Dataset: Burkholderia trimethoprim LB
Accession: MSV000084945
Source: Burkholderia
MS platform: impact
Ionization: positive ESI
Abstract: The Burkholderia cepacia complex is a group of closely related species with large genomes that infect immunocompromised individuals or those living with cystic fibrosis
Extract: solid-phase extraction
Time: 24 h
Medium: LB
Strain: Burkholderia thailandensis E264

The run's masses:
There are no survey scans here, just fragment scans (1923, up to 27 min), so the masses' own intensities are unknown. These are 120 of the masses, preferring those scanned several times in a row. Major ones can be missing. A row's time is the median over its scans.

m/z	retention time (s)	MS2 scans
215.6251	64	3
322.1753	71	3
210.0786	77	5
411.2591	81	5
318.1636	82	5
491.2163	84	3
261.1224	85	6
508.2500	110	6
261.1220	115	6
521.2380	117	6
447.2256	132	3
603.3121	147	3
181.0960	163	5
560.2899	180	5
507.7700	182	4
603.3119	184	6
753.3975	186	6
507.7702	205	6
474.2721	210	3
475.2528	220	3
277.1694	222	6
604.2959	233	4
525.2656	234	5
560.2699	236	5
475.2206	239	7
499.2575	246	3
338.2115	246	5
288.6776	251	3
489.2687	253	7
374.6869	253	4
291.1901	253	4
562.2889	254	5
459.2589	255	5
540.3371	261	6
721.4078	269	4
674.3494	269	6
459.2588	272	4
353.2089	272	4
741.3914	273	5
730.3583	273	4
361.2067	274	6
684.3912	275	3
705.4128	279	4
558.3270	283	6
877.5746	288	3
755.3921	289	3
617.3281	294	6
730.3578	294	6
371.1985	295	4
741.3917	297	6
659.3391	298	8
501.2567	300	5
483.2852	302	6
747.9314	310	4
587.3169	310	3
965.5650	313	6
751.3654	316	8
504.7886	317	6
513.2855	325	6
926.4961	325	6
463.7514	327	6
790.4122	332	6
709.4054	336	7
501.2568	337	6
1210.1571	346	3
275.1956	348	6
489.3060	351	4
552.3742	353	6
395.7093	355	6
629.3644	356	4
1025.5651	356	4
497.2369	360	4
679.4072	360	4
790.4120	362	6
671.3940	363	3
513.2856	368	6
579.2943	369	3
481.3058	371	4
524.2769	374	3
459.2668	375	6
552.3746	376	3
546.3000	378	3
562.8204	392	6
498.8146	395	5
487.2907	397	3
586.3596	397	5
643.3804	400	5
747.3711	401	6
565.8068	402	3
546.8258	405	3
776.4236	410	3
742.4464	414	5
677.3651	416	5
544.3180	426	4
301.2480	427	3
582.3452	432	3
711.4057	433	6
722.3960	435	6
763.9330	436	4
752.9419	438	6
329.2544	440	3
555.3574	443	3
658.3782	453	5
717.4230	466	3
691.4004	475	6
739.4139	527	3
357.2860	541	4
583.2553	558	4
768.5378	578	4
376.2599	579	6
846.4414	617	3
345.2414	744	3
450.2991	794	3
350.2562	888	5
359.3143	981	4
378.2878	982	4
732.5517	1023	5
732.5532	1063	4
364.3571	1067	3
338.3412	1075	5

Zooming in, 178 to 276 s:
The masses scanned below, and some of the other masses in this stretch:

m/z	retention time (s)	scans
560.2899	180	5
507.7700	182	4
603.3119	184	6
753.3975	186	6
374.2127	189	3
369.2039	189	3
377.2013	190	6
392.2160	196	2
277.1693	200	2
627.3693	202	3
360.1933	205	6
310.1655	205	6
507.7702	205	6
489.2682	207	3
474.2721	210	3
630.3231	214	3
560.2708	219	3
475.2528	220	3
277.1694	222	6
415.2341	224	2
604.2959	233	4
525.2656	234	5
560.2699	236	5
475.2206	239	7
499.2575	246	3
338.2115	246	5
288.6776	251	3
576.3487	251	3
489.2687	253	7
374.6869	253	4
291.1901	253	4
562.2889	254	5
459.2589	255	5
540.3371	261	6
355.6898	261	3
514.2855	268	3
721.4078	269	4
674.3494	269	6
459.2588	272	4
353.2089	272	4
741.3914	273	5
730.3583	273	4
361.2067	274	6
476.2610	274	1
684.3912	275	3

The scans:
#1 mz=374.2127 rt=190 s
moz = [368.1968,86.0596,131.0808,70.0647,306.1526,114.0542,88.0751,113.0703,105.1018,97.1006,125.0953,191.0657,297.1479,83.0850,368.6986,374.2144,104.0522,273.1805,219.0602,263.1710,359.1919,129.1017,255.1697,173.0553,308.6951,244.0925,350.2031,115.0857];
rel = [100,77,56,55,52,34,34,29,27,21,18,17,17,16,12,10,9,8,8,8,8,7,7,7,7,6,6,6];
Mass differences fit C5H8 to 306.1526. Small ions: 115.0857 C5H11N2O+, 105.1018 C4H13N2O+, 97.1006 C7H13+, 88.0751 C4H10NO+, 86.0596 C4H8NO+, 83.0850 C6H11+, 70.0647 C4H8N+. Commonly read as 70.0647 (proline immonium), though other structures fit.

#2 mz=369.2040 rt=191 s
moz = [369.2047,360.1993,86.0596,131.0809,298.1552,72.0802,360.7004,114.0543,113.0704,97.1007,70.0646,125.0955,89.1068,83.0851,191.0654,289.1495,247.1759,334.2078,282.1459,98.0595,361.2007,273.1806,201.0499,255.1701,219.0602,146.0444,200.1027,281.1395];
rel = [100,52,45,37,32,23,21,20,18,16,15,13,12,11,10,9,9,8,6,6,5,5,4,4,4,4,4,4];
Small ions: 97.1007 C7H13+, 89.1068 C4H13N2+, 86.0596 C4H8NO+, 83.0851 C6H11+, 72.0802 C4H10N+, 70.0646 C4H8N+. Commonly read as 70.0646 (proline immonium), though other structures fit.

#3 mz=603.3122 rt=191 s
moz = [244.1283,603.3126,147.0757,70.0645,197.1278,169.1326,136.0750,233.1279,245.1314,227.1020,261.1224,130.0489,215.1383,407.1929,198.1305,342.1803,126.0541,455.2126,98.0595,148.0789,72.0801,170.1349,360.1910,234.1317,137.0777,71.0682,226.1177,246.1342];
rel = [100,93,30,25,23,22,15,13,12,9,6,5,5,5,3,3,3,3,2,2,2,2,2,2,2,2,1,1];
[M+H]+ of C29H42N6O8; probably CC(C)C(N)C(=O)N1CCCC1C(=O)NC(Cc1ccc(O)cc1)C(=O)N1CCCC1C(=O)NC(CCC(N)=O)C(=O)O or a near isomer. Confidence 0.79.
Peak formulas, by exact mass: 603.3126 C29H43N6O8+ precursor; 261.1224 C14H17N2O3+; 244.1283 C10H18N3O4+; 233.1279 C13H17N2O2+; 215.1383 C10H19N2O3+; 197.1278 C10H17N2O2+; 169.1326 C9H17N2O+; 147.0757 C5H11N2O3+; 136.0750 C8H10NO+; 130.0489 C5H8NO3+; 70.0645 C4H8N+

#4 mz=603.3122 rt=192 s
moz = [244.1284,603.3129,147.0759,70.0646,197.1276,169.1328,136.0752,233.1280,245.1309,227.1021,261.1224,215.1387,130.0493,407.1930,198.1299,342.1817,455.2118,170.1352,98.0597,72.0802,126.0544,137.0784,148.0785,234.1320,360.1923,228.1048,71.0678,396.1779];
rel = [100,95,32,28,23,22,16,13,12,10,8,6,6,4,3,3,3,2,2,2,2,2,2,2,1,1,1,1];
[M+H]+ of C29H42N6O8; probably CC(C)C(N)C(=O)N1CCCC1C(=O)NC(Cc1ccc(O)cc1)C(=O)N1CCCC1C(=O)NC(CCC(N)=O)C(=O)O or a near isomer. Confidence 0.79.
Peak formulas, by exact mass: 603.3129 C29H43N6O8+ precursor; 261.1224 C14H17N2O3+; 244.1284 C10H18N3O4+; 233.1280 C13H17N2O2+; 215.1387 C10H19N2O3+; 197.1276 C10H17N2O2+; 169.1328 C9H17N2O+; 147.0759 C5H11N2O3+; 136.0752 C8H10NO+; 130.0493 C5H8NO3+; 70.0646 C4H8N+

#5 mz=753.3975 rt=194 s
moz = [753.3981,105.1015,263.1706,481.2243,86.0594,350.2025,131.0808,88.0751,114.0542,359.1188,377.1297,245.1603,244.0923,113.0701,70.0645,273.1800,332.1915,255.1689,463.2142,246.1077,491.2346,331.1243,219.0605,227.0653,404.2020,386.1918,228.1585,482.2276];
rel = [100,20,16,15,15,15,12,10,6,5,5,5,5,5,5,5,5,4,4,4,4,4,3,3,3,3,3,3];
Small ions: 105.1015 C4H13N2O+, 88.0751 C4H10NO+, 86.0594 C4H8NO+, 70.0645 C4H8N+. Commonly read as 70.0645 (proline immonium), though other structures fit. Formula candidates: C41H57N2O11+ 0.09.

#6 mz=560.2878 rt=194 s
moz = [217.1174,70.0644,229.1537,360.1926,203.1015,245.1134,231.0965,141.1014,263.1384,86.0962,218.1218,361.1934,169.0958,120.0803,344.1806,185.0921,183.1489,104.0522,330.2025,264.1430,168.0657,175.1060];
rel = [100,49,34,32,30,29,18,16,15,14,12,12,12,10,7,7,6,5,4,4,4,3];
Ion C24H42N5O10+, likely [M+H]+ of C24H41N5O10; structure open. This scan alone may not settle the call. Confidence 0.92.
Candidates for C24H41N5O10 [M+H]+, with the chance of each: CCC(C)C(NC(=O)C(CCC(=O)O)NC(=O)C(N)C(C)O)C(=O)N1CCCC1C(=O)NC(C(=O)O)C(C)O (in silico) 11%; CC(C)CC(NC(=O)C(CCC(=O)O)NC(=O)C(N)C(C)O)C(=O)N1CCCC1C(=O)NC(C(=O)O)C(C)O (in silico) 7%; something else 82%
Peak formulas, by exact mass: 263.1384 C14H19N2O3+; 245.1134 C10H17N2O5+; 231.0965 C9H15N2O5+; 217.1174 C9H17N2O4+; 203.1015 C8H15N2O4+; 185.0921 C8H13N2O3+; 169.0958 C8H13N2O2+; 141.1014 C7H13N2O+; 86.0962 C5H12N+; 70.0644 C4H8N+

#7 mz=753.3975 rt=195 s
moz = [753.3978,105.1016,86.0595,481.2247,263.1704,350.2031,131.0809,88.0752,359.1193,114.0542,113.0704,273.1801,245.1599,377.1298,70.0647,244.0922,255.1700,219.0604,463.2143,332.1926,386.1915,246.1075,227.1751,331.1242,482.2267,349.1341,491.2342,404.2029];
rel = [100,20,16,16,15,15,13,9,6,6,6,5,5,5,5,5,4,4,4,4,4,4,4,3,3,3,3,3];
Small ions: 105.1016 C4H13N2O+, 88.0752 C4H10NO+, 86.0595 C4H8NO+, 70.0647 C4H8N+. Commonly read as 70.0647 (proline immonium), though other structures fit. Formula candidates: C41H57N2O11+ 0.09.

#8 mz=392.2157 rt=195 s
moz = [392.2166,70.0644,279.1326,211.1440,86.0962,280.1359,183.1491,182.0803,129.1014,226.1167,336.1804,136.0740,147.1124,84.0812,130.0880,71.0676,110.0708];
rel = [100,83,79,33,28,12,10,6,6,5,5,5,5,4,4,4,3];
[M+H]+ of C20H29N3O5; a weak lead is Ile-Pro-Tyr, CCC(C)C(N)C(=O)N1CCCC1C(=O)NC(Cc1ccc(O)cc1)C(=O)O or something close to it. Confidence 0.53. Likely class: Carboxylic acids and derivatives.
Candidates for C20H29N3O5 [M+H]+, with the chance of each: Ile-Pro-Tyr, CCC(C)C(N)C(=O)N1CCCC1C(=O)NC(Cc1ccc(O)cc1)C(=O)O 20%; Leu-Pro-Tyr, CC(C)CC(N)C(=O)N1CCCC1C(=O)NC(Cc1ccc(O)cc1)C(=O)O 15%; something else 65%
Peak formulas, by exact mass: 392.2166 C20H30N3O5+ precursor; 336.1804 C18H26NO5+; 279.1326 C14H19N2O4+; 226.1167 C10H16N3O3+; 182.0803 C9H12NO3+; 147.1124 C6H15N2O2+; 136.0740 C8H10NO+; 129.1014 C6H13N2O+; 110.0708 C5H8N3+; 86.0962 C5H12N+; 84.0812 C5H10N+; 70.0644 C4H8N+

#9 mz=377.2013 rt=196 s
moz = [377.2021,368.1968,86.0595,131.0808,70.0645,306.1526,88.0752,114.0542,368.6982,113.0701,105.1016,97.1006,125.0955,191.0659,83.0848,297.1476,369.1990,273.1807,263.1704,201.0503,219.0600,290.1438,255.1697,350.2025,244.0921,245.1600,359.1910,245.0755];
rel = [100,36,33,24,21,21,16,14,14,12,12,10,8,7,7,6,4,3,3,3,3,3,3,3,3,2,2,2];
Small ions: 105.1016 C4H13N2O+, 97.1006 C7H13+, 88.0752 C4H10NO+, 86.0595 C4H8NO+, 83.0848 C6H11+, 70.0645 C4H8N+. Commonly read as 70.0645 (proline immonium), though other structures fit.

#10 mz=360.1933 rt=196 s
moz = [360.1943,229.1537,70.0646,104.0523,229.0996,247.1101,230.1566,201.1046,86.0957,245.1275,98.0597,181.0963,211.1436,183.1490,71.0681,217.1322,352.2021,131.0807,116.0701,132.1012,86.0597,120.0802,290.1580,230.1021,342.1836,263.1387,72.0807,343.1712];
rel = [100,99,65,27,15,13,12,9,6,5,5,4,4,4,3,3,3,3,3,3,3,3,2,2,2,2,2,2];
Ion C16H30N3O4S+, likely [M+H]+ of C16H29N3O4S; structure open. Confidence 0.76.
Candidates for C16H29N3O4S [M+H]+, with the chance of each: Met-Pro-Ile, CCC(C)C(NC(=O)C1CCCN1C(=O)C(N)CCSC)C(=O)O 19%; Met-Pro-Leu, CSCCC(N)C(=O)N1CCCC1C(=O)NC(CC(C)C)C(=O)O 8%; Met-Ile-Pro, CCC(C)C(NC(=O)C(N)CCSC)C(=O)N1CCCC1C(=O)O 7%; Met-Leu-Pro, CSCCC(N)C(=O)NC(CC(C)C)C(=O)N1CCCC1C(=O)O 3%; something else 63%
Peak formulas, by exact mass: 360.1943 C16H30N3O4S+ precursor; 247.1101 C10H19N2O3S+; 245.1275 C14H17N2O2+; 229.0996 C10H17N2O2S+; 201.1046 C9H17N2OS+; 181.0963 C9H13N2O2+; 104.0523 C4H10NS+; 98.0597 C5H8NO+; 86.0957 C5H12N+; 70.0646 C4H8N+

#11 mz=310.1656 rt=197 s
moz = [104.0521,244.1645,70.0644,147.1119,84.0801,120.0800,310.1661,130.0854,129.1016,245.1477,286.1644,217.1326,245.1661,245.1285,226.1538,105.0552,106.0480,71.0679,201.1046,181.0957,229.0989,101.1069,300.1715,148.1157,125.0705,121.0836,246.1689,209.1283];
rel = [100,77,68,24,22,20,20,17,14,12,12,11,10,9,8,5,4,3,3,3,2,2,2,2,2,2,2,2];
Small ions: 84.0801 C5H10N+, 70.0644 C4H8N+. Commonly read as 84.0801 (lysine or pipecolate immonium), 70.0644 (proline immonium), though other structures fit.

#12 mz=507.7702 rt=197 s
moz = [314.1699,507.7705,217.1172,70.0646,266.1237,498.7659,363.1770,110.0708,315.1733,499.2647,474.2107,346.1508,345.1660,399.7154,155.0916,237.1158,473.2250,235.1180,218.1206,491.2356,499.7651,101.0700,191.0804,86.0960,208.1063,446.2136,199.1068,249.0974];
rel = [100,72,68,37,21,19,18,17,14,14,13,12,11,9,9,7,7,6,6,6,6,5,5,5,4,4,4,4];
Small ions: 101.0700 C4H9N2O+, 70.0646 C4H8N+. Commonly read as 70.0646 (proline immonium), though other structures fit.

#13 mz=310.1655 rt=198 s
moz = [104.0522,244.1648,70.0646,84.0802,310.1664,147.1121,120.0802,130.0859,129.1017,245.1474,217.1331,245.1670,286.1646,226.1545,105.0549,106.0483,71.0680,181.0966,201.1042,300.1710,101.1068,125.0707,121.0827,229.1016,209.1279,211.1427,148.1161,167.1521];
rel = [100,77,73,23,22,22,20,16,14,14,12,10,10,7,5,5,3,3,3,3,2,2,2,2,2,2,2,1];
Small ions: 84.0802 C5H10N+, 70.0646 C4H8N+. Commonly read as 84.0802 (lysine or pipecolate immonium), 70.0646 (proline immonium), though other structures fit.

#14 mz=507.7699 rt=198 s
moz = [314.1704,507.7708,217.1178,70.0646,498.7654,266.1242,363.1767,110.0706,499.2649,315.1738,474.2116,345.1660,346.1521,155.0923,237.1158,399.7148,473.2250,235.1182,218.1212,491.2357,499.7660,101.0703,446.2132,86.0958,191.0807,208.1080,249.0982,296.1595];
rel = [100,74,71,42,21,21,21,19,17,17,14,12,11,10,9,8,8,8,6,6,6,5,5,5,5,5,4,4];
Small ions: 101.0703 C4H9N2O+, 70.0646 C4H8N+. Commonly read as 70.0646 (proline immonium), though other structures fit.

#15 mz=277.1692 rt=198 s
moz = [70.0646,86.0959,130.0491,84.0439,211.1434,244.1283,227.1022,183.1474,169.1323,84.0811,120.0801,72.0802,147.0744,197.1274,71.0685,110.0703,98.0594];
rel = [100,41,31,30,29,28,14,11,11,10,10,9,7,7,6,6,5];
Small ions: 86.0959 C5H12N+, 84.0811 C5H10N+, 72.0802 C4H10N+, 70.0646 C4H8N+. Commonly read as 86.0959 (leucine or isoleucine immonium), 70.0646 (proline immonium), though other structures fit.

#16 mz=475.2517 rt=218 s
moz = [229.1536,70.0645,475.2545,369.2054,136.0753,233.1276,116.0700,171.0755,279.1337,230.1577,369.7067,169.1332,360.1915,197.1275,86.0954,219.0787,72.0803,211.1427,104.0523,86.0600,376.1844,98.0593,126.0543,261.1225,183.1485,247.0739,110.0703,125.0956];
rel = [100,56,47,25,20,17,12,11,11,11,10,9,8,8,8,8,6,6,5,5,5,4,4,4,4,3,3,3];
Ion C24H35N4O6+, likely [M+H]+ of C24H34N4O6; structure open. Confidence 0.83.
Candidates for C24H34N4O6 [M+H]+, with the chance of each: CC(C)C(N)C(=O)N1CCCC1C(=O)NC(Cc1ccc(O)cc1)C(=O)N1CCCC1C(=O)O (in silico) 11%; something else 89%
Peak formulas, by exact mass: 475.2545 C24H35N4O6+ precursor; 376.1844 C19H26N3O5+; 360.1915 C19H26N3O4+; 279.1337 C14H19N2O4+; 233.1276 C13H17N2O2+; 219.0787 C16H11O+; 197.1275 C10H17N2O2+; 171.0755 C7H11N2O3+; 169.1332 C9H17N2O+; 136.0753 C8H10NO+; 116.0700 C5H10NO2+; 86.0954 C5H12N+; 86.0600 C4H8NO+; 72.0803 C4H10N+; 70.0645 C4H8N+

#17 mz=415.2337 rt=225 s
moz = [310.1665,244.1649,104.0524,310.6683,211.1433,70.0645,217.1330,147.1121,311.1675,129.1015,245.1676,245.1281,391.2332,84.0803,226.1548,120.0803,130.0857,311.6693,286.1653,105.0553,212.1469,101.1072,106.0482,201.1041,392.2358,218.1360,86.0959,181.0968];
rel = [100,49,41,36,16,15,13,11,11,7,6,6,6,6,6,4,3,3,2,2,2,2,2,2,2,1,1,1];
Small ions: 84.0803 C5H10N+, 70.0645 C4H8N+. Commonly read as 70.0645 (proline immonium), though other structures fit.

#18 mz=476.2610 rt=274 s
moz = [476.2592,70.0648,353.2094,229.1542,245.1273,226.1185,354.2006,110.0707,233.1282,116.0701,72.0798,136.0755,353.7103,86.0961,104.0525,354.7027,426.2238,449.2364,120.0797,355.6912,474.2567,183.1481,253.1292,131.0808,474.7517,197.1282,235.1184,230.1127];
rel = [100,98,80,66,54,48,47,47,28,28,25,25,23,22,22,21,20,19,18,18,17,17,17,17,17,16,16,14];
Small ions: 116.0701 C5H10NO2+, 86.0961 C5H12N+, 72.0798 C4H10N+, 70.0648 C4H8N+. Commonly read as 86.0961 (leucine or isoleucine immonium), 70.0648 (proline immonium), though other structures fit.

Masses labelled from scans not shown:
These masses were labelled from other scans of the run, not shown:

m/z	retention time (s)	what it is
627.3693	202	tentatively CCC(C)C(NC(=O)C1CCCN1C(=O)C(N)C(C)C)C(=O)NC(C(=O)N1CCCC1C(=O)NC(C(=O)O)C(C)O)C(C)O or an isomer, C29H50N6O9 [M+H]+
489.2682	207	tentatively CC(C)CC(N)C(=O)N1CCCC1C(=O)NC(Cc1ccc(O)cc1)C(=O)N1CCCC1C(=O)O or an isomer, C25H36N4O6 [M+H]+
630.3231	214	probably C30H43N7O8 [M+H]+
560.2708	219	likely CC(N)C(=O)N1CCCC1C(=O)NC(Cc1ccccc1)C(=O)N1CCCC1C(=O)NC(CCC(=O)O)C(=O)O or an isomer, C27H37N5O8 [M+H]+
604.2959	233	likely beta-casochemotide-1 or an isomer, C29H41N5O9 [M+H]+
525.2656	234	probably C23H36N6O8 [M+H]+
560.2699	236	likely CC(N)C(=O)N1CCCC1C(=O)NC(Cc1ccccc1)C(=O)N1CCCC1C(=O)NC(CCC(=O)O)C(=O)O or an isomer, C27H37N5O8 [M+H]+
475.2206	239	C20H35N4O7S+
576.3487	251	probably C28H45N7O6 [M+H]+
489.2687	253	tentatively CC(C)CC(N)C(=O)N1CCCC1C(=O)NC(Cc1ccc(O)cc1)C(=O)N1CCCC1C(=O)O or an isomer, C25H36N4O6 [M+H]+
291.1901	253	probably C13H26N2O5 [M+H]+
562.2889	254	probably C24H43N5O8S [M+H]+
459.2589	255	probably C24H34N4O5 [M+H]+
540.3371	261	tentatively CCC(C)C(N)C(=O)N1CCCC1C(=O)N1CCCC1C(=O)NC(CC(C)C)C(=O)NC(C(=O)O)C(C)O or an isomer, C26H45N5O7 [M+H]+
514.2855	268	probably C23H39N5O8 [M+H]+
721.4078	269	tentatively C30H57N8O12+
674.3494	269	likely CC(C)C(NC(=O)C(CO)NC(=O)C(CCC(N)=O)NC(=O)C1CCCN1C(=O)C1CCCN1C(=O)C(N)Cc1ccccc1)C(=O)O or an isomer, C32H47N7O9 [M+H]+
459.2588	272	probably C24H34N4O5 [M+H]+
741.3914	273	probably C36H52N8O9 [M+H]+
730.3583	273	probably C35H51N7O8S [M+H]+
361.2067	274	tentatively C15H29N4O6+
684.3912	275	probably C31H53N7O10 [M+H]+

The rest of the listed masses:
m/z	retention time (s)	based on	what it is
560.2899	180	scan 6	probably C24H41N5O10 [M+H]+
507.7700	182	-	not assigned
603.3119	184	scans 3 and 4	likely CC(C)C(N)C(=O)N1CCCC1C(=O)NC(Cc1ccc(O)cc1)C(=O)N1CCCC1C(=O)NC(CCC(N)=O)C(=O)O or an isomer, C29H42N6O8 [M+H]+
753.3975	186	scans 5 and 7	not assigned
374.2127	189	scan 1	not assigned
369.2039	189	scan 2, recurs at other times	not assigned (perhaps background, or a peak's tail)
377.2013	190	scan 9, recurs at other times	not assigned (perhaps background, or a peak's tail)
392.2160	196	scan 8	tentatively Ile-Pro-Tyr or an isomer, C20H29N3O5 [M+H]+
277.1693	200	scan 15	not assigned
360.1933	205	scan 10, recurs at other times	probably C16H29N3O4S [M+H]+ (perhaps background, or a peak's tail)
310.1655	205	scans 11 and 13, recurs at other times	not assigned (perhaps background, or a peak's tail)
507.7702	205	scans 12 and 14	not assigned
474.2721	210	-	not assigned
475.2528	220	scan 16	probably C24H34N4O6 [M+H]+
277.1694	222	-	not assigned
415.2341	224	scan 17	not assigned
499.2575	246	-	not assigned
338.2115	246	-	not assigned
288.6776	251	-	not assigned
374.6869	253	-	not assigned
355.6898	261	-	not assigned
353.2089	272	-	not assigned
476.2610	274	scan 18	not assigned